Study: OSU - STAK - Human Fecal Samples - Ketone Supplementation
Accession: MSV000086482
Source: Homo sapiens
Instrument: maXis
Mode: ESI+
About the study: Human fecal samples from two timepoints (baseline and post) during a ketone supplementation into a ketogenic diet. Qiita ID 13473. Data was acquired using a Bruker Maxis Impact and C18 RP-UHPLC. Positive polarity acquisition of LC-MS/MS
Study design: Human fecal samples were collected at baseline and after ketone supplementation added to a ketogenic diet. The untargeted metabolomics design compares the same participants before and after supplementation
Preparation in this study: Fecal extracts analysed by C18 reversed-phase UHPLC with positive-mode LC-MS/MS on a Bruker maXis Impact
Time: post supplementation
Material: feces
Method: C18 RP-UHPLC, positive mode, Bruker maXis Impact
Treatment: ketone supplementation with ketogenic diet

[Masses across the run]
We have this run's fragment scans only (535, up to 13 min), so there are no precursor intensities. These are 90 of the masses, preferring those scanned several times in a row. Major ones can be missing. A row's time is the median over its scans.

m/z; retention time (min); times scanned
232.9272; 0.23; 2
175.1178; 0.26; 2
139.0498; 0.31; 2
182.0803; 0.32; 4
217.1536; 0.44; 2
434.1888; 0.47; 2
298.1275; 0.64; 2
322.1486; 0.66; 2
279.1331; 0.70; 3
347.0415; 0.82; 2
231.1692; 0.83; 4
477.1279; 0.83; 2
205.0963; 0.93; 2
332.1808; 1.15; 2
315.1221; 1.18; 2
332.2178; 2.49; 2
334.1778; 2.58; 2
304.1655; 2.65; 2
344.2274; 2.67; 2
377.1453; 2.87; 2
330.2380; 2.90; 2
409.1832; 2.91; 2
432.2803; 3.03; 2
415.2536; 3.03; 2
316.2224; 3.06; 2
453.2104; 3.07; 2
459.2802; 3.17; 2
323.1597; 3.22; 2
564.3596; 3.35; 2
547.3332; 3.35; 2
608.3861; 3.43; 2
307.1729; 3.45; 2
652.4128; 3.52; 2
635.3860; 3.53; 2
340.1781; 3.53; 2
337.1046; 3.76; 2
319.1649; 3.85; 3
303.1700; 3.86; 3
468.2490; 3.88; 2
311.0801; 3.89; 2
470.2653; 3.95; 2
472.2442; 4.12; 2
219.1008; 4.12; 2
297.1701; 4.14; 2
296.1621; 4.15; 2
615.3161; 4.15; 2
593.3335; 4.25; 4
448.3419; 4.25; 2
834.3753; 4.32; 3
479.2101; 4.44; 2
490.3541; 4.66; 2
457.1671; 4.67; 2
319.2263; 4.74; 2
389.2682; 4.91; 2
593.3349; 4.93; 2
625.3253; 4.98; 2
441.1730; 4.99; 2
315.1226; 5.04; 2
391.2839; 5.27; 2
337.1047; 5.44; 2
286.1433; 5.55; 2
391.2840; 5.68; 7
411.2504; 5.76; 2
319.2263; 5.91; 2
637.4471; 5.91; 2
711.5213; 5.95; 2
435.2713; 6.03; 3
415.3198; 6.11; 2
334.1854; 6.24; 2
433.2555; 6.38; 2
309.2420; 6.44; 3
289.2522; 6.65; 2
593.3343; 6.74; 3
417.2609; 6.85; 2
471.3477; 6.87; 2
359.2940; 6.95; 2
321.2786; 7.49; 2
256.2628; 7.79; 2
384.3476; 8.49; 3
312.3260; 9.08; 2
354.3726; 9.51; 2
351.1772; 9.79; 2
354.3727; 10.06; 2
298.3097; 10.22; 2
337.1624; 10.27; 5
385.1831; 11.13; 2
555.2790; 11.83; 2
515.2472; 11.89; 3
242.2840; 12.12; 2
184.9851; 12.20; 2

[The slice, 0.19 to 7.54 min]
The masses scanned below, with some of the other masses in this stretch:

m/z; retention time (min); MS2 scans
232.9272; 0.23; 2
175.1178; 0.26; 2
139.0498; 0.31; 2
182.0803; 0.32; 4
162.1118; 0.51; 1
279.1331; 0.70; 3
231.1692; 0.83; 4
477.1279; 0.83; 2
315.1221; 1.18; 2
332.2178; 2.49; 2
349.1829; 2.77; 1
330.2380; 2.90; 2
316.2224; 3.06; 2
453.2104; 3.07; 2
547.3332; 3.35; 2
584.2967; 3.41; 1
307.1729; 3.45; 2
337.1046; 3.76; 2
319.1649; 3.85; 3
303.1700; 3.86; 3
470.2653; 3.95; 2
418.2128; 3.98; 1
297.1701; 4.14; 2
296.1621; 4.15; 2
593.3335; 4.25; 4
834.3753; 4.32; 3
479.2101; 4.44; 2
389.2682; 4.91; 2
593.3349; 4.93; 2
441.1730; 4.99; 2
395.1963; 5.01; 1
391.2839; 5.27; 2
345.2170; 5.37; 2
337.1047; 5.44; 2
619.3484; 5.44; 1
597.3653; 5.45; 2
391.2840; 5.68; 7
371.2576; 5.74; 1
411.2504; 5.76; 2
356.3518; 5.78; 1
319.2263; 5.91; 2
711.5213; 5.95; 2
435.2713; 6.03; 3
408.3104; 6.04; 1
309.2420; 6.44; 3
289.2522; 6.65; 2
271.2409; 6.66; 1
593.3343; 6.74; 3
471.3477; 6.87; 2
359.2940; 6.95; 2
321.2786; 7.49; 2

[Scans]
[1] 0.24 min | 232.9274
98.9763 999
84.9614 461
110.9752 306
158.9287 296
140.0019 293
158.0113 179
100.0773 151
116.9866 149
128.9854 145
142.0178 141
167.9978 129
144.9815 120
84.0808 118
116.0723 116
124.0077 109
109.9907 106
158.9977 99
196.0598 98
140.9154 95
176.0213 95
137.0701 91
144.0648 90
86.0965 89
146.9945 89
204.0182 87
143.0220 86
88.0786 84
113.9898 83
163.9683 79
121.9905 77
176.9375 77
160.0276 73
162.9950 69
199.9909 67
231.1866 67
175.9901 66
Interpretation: No confident match or formula.

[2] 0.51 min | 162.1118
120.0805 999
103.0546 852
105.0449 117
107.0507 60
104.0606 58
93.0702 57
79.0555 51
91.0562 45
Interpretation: No confident match or formula.

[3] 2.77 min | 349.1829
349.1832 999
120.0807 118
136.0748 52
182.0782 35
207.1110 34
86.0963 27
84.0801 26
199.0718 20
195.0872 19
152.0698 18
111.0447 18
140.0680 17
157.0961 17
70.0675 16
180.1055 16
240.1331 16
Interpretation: Low-mass fragments fit 120.0807 C8H10N+, 111.0447 C6H7O2+, 86.0963 C5H12N+, 84.0801 C5H10N+. Often a marker: 120.0807 (phenylalanine immonium), 86.0963 (leucine or isoleucine immonium), 84.0801 (lysine or pipecolate immonium); isomers are possible.

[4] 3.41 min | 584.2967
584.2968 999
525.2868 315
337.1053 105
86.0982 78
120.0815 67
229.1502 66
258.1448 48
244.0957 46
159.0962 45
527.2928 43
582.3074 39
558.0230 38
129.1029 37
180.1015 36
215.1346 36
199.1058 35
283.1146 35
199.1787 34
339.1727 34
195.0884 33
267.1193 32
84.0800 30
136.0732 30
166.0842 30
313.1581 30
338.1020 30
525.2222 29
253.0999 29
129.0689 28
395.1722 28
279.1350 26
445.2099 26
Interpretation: Low-mass fragments fit 129.1029 C6H13N2O+, 84.0800 C5H10N+.

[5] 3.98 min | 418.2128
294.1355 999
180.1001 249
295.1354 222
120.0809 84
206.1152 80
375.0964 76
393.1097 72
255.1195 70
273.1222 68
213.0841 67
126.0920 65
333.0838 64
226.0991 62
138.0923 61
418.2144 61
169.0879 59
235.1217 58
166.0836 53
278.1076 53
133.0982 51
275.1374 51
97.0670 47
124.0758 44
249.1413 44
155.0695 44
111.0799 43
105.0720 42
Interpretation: Low-mass fragments fit 126.0920 C7H12NO+, 120.0809 C8H10N+.

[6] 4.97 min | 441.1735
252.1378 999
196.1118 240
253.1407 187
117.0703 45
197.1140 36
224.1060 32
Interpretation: Candidate ion formulas, none certain: C20H26N4NaO6+, score 0.08.

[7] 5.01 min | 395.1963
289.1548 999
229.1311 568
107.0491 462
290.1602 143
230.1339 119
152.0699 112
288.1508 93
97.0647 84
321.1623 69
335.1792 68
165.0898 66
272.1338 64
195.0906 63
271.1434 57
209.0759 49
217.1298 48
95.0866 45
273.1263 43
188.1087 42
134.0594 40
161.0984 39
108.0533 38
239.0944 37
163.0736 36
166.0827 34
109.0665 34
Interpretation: Ion C23H27N2O4+, likely [M+H]+ of C23H26N2O4; structure open. (p = 0.95).
Assigned peaks:
- 97.0647 = C6H9O+
- 107.0491 = C7H7O+
- 152.0699 = C8H10NO2+
- 195.0906 = C13H11N2+
- 271.1434 = C16H19N2O2+
- 273.1263 = C20H17O+
- 289.1548 = C16H21N2O3+

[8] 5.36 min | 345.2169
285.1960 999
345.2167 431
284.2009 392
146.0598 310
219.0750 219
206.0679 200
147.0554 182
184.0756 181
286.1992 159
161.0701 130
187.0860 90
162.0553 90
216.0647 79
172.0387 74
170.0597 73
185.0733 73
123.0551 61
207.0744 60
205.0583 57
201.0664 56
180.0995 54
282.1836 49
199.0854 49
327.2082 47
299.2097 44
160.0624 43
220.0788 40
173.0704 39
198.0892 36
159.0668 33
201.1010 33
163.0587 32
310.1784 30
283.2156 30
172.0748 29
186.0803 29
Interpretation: Ion C20H29N2O3+, likely [M+H]+ of C20H28N2O3; structure open. (p = 0.85).
Assigned peaks:
- 123.0551 = C6H7N2O+
- 146.0598 = C9H8NO+
- 147.0554 = C8H7N2O+
- 161.0701 = C9H9N2O+
- 162.0553 = C9H8NO2+
- 170.0597 = C11H8NO+
- 172.0387 = C10H6NO2+
- 184.0756 = C12H10NO+
- 187.0860 = C11H11N2O+
- 199.0854 = C12H11N2O+
- 201.0664 = C11H9N2O2+
- 206.0679 = C10H10N2O3+•
- 216.0647 = C12H10NO3+
- 282.1836 = C19H24NO+ loss of CH5NO2
- 284.2009 = C19H26NO+ loss of CH3NO2
- 285.1960 = C18H25N2O+ loss of C2H4O2
- 345.2167 = precursor

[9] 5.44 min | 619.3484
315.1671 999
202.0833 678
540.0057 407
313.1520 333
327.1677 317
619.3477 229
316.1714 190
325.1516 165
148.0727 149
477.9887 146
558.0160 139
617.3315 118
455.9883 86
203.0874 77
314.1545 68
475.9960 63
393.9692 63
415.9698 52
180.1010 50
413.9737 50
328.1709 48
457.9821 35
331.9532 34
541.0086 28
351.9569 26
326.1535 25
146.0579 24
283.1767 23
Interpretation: Likely Stercobilinogen, CCC1C(=O)NC(Cc2[nH]c(Cc3[nH]c(CC4NC(=O)C(C)C4CC)c(C)c3CCC(=O)O)c(CCC(=O)O)c2C)C1C (C33H48N4O6, [M+Na]+). (p = 0.71).
Assigned peaks:
- 148.0727 = C7H11NNaO+
- 180.1010 = C10H14NO2+
- 202.0833 = C10H13NNaO2+
- 313.1520 = C16H22N2NaO3+
- 327.1677 = C17H24N2NaO3+
- 619.3477 = precursor
Possible structures for C33H48N4O6 [M+Na]+ (probability):
- Stercobilinogen, CCC1C(=O)NC(Cc2[nH]c(Cc3[nH]c(CC4NC(=O)C(C)C4CC)c(C)c3CCC(=O)O)c(CCC(=O)O)c2C)C1C: 0.71
- none of these: 0.29

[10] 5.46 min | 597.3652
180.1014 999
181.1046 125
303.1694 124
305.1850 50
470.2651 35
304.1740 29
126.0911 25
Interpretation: Comes out with scan 9, and together they fit one molecule, C33H48N4O6, as [M+Na]+ there and [M+H]+ here. Likely Stercobilinogen, CCC1C(=O)NC(Cc2[nH]c(Cc3[nH]c(CC4NC(=O)C(C)C4CC)c(C)c3CCC(=O)O)c(CCC(=O)O)c2C)C1C (C33H48N4O6, [M+H]+). (p = 0.70). Likely class: Tetrapyrroles and derivatives.
Assigned peaks:
- 180.1014 = C10H14NO2+
- 303.1694 = C17H23N2O3+
- 305.1850 = C17H25N2O3+
Possible structures for C33H48N4O6 [M+H]+ (probability):
- Stercobilinogen, CCC1C(=O)NC(Cc2[nH]c(Cc3[nH]c(CC4NC(=O)C(C)C4CC)c(C)c3CCC(=O)O)c(CCC(=O)O)c2C)C1C: 0.70
- none of these: 0.30

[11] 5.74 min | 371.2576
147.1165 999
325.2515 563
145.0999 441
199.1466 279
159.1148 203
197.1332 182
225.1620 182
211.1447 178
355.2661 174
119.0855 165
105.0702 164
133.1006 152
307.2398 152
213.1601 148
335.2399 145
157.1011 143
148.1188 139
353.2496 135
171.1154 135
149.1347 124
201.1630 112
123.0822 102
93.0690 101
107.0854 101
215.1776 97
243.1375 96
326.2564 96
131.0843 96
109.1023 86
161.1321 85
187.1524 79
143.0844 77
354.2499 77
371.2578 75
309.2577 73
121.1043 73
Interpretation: Ion formula C24H35O3+; adduct and structure open. (p = 0.98). Likely class: Steroids and steroid derivatives. A better scan would help confirm this.
Assigned peaks:
- 93.0690 = C7H9+
- 105.0702 = C8H9+
- 107.0854 = C8H11+
- 119.0855 = C9H11+
- 133.1006 = C10H13+
- 143.0844 = C11H11+
- 147.1165 = C11H15+
- 157.1011 = C12H13+
- 161.1321 = C12H17+
- 197.1332 = C15H17+
- 201.1630 = C15H21+
- 243.1375 = C16H19O2+
- 309.2577 = C23H33+ loss of CH2O3
- 325.2515 = C23H33O+ loss of CH2O2
- 371.2578 = precursor

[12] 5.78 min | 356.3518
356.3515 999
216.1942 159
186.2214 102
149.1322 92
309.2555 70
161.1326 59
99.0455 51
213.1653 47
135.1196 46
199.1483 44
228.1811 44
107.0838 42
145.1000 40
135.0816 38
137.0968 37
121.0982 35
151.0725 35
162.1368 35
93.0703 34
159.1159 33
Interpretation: Best ion formula, uncertain: C22H46NO2+.

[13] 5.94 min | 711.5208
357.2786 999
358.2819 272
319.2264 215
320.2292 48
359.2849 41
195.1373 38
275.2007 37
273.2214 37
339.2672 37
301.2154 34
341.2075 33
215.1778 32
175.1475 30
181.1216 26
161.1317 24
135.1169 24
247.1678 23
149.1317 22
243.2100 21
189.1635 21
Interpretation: Level 3: related to the [M+H]+ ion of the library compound, CC(CCC(=O)OC(=O)CCC(C)C1CCC2C3C(O)CC4CC(O)CCC4(C)C3CCC12C)C1CCC2C3C(O)CC4CC(O)CCC4(C)C3CCC12C, with -C4H8 (-56.0626 Da). Likely C44H70O7, observed as [M+H]+. The scaffold is a hypothesis.
Assigned peaks:
- 175.1475 = C13H19+
- 189.1635 = C14H21+
- 195.1373 = C12H19O2+
- 243.2100 = C18H27+
- 247.1678 = C16H23O2+
- 275.2007 = C18H27O2+
- 301.2154 = C20H29O2+
- 319.2264 = C20H31O3+
- 339.2672 = C24H35O+
- 357.2786 = C24H37O2+

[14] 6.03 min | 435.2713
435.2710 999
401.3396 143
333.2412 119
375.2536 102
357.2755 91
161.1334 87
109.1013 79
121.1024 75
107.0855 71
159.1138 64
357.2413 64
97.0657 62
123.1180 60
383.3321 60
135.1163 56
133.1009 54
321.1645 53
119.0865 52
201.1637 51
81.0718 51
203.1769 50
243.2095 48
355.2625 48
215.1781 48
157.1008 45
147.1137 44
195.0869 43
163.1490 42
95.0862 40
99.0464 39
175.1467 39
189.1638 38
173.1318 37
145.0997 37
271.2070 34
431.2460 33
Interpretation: Low-mass fragments fit 173.1318 C13H17+, 157.1008 C12H13+, 135.1163 C10H15+, 133.1009 C10H13+, 109.1013 C8H13+, 107.0855 C8H11+, 95.0862 C7H11+.

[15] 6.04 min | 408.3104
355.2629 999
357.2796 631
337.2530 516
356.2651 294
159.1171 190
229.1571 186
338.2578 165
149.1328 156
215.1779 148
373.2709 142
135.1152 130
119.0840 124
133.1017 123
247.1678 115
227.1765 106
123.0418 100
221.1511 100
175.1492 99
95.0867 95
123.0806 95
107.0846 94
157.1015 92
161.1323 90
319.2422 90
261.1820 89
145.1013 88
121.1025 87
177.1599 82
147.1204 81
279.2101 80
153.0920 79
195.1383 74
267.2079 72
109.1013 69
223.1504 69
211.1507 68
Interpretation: Candidate ion formulas, none certain: C24H42NO4+, score 0.75. Under C24H42NO4+: peaks explained: 355.2629 C24H35O2+, 337.2530 C24H33O+, 319.2422 C24H31+, 279.2101 C21H27+, 247.1678 C16H23O2+, 195.1383 C12H19O2+, 161.1323 C12H17+, 159.1171 C12H15+, 157.1015 C12H13+, 149.1328 C11H17+, 145.1013 C11H13+, 133.1017 C10H13+, 123.0806 C8H11O+, 109.1013 C8H13+, 107.0846 C8H11+.

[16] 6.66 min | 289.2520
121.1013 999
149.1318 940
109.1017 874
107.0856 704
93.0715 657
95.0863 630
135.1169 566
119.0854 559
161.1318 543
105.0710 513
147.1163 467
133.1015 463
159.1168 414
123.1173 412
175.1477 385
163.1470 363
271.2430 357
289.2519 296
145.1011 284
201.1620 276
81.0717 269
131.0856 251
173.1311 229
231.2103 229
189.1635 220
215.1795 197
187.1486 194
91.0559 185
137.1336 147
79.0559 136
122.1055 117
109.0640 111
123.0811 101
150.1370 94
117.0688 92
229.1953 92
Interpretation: Ion formula C20H33O+; adduct and structure open. (p = 1.00).
Assigned peaks:
- 95.0863 = C7H11+
- 107.0856 = C8H11+
- 109.0640 = C7H9O+
- 109.1017 = C8H13+
- 117.0688 = C9H9+
- 119.0854 = C9H11+
- 121.1013 = C9H13+
- 123.0811 = C8H11O+
- 123.1173 = C9H15+
- 131.0856 = C10H11+
- 133.1015 = C10H13+
- 135.1169 = C10H15+
- 145.1011 = C11H13+
- 147.1163 = C11H15+
- 149.1318 = C11H17+
- 159.1168 = C12H15+
- 161.1318 = C12H17+
- 163.1470 = C12H19+
- 175.1477 = C13H19+
- 187.1486 = C14H19+
- 189.1635 = C14H21+
- 215.1795 = C16H23+ loss of C4H10O
- 229.1953 = C17H25+ loss of C3H8O
- 231.2103 = C17H27+ loss of C3H6O
- 271.2430 = C20H31+ loss of H2O
- 289.2519 = precursor

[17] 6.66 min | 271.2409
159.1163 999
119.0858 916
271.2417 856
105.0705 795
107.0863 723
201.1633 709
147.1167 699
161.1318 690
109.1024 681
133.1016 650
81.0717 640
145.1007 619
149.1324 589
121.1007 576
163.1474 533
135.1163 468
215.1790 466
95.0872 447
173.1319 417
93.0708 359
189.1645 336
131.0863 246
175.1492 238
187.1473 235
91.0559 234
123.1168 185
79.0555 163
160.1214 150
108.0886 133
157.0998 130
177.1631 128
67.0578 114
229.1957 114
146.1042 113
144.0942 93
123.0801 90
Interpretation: Ion formula C20H31+; adduct and structure open. (p = 1.00).
Assigned peaks:
- 105.0705 = C8H9+
- 107.0863 = C8H11+
- 119.0858 = C9H11+
- 121.1007 = C9H13+
- 123.1168 = C9H15+
- 131.0863 = C10H11+
- 133.1016 = C10H13+
- 135.1163 = C10H15+
- 145.1007 = C11H13+
- 147.1167 = C11H15+
- 149.1324 = C11H17+
- 159.1163 = C12H15+
- 161.1318 = C12H17+
- 163.1474 = C12H19+
- 173.1319 = C13H17+ loss of C7H14
- 177.1631 = C13H21+ loss of C7H10
- 187.1473 = C14H19+ loss of C6H12
- 189.1645 = C14H21+ loss of C6H10
- 201.1633 = C15H21+ loss of C5H10
- 215.1790 = C16H23+ loss of C4H8
- 229.1957 = C17H25+ loss of C3H6
- 271.2417 = precursor

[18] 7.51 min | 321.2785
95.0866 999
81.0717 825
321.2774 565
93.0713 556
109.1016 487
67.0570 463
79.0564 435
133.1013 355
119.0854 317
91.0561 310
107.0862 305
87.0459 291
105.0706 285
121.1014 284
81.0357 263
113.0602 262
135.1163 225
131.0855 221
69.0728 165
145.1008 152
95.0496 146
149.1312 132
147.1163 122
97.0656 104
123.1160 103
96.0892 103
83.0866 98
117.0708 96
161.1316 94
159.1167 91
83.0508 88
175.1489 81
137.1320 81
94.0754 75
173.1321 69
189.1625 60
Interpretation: Ion formula C21H37O2+; adduct and structure open. A better scan would help confirm this.

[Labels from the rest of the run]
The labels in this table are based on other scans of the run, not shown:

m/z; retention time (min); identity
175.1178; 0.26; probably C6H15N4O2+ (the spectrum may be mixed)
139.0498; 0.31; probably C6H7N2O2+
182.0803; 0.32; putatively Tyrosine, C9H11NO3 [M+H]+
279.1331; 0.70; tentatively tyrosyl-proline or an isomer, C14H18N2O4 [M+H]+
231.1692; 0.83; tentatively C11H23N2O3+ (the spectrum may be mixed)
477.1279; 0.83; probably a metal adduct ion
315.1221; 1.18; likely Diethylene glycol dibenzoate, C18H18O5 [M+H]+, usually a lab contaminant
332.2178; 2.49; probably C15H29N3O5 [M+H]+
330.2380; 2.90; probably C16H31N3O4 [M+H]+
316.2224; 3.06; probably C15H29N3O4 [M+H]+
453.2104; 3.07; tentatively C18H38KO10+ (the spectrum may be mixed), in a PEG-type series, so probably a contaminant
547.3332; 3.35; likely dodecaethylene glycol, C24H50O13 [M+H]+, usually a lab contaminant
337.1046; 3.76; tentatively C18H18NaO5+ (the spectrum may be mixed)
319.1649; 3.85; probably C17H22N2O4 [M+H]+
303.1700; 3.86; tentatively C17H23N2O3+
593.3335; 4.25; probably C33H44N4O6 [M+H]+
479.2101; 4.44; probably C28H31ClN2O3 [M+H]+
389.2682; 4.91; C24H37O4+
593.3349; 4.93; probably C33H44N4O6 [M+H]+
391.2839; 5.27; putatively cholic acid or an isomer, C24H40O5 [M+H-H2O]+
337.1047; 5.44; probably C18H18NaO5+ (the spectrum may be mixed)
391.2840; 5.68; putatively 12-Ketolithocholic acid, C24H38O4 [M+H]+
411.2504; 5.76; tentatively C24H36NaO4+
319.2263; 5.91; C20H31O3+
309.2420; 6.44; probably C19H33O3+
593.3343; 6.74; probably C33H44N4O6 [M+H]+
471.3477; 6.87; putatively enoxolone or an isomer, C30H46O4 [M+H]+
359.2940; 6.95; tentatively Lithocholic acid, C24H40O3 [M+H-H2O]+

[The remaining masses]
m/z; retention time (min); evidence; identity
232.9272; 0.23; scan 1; unknown
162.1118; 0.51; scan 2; unknown
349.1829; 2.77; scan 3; unknown
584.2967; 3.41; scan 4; unknown
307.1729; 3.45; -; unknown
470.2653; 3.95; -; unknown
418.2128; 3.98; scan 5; unknown
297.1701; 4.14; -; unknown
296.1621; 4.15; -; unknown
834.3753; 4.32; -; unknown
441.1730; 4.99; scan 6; unknown
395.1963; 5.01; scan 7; probably C23H26N2O4 [M+H]+
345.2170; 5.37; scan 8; probably C20H28N2O3 [M+H]+
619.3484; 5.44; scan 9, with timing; probably [M+Na]+ of the molecule that gives 597.3653 (likely Stercobilinogen)
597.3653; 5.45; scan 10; likely Stercobilinogen, C33H48N4O6 [M+H]+
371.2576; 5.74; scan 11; probably C24H35O3+
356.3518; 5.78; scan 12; tentatively C22H46NO2+
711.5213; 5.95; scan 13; probably C44H70O7 [M+H]+
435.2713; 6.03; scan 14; unknown
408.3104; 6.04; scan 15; unknown
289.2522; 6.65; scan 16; C20H33O+
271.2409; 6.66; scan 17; C20H31+
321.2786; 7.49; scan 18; probably C21H37O2+

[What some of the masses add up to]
- At 5.45 min, 2 masses probably come from one molecule, likely Stercobilinogen (C33H48N4O6): 597.3653 [M+H]+ and 619.3484 [M+Na]+.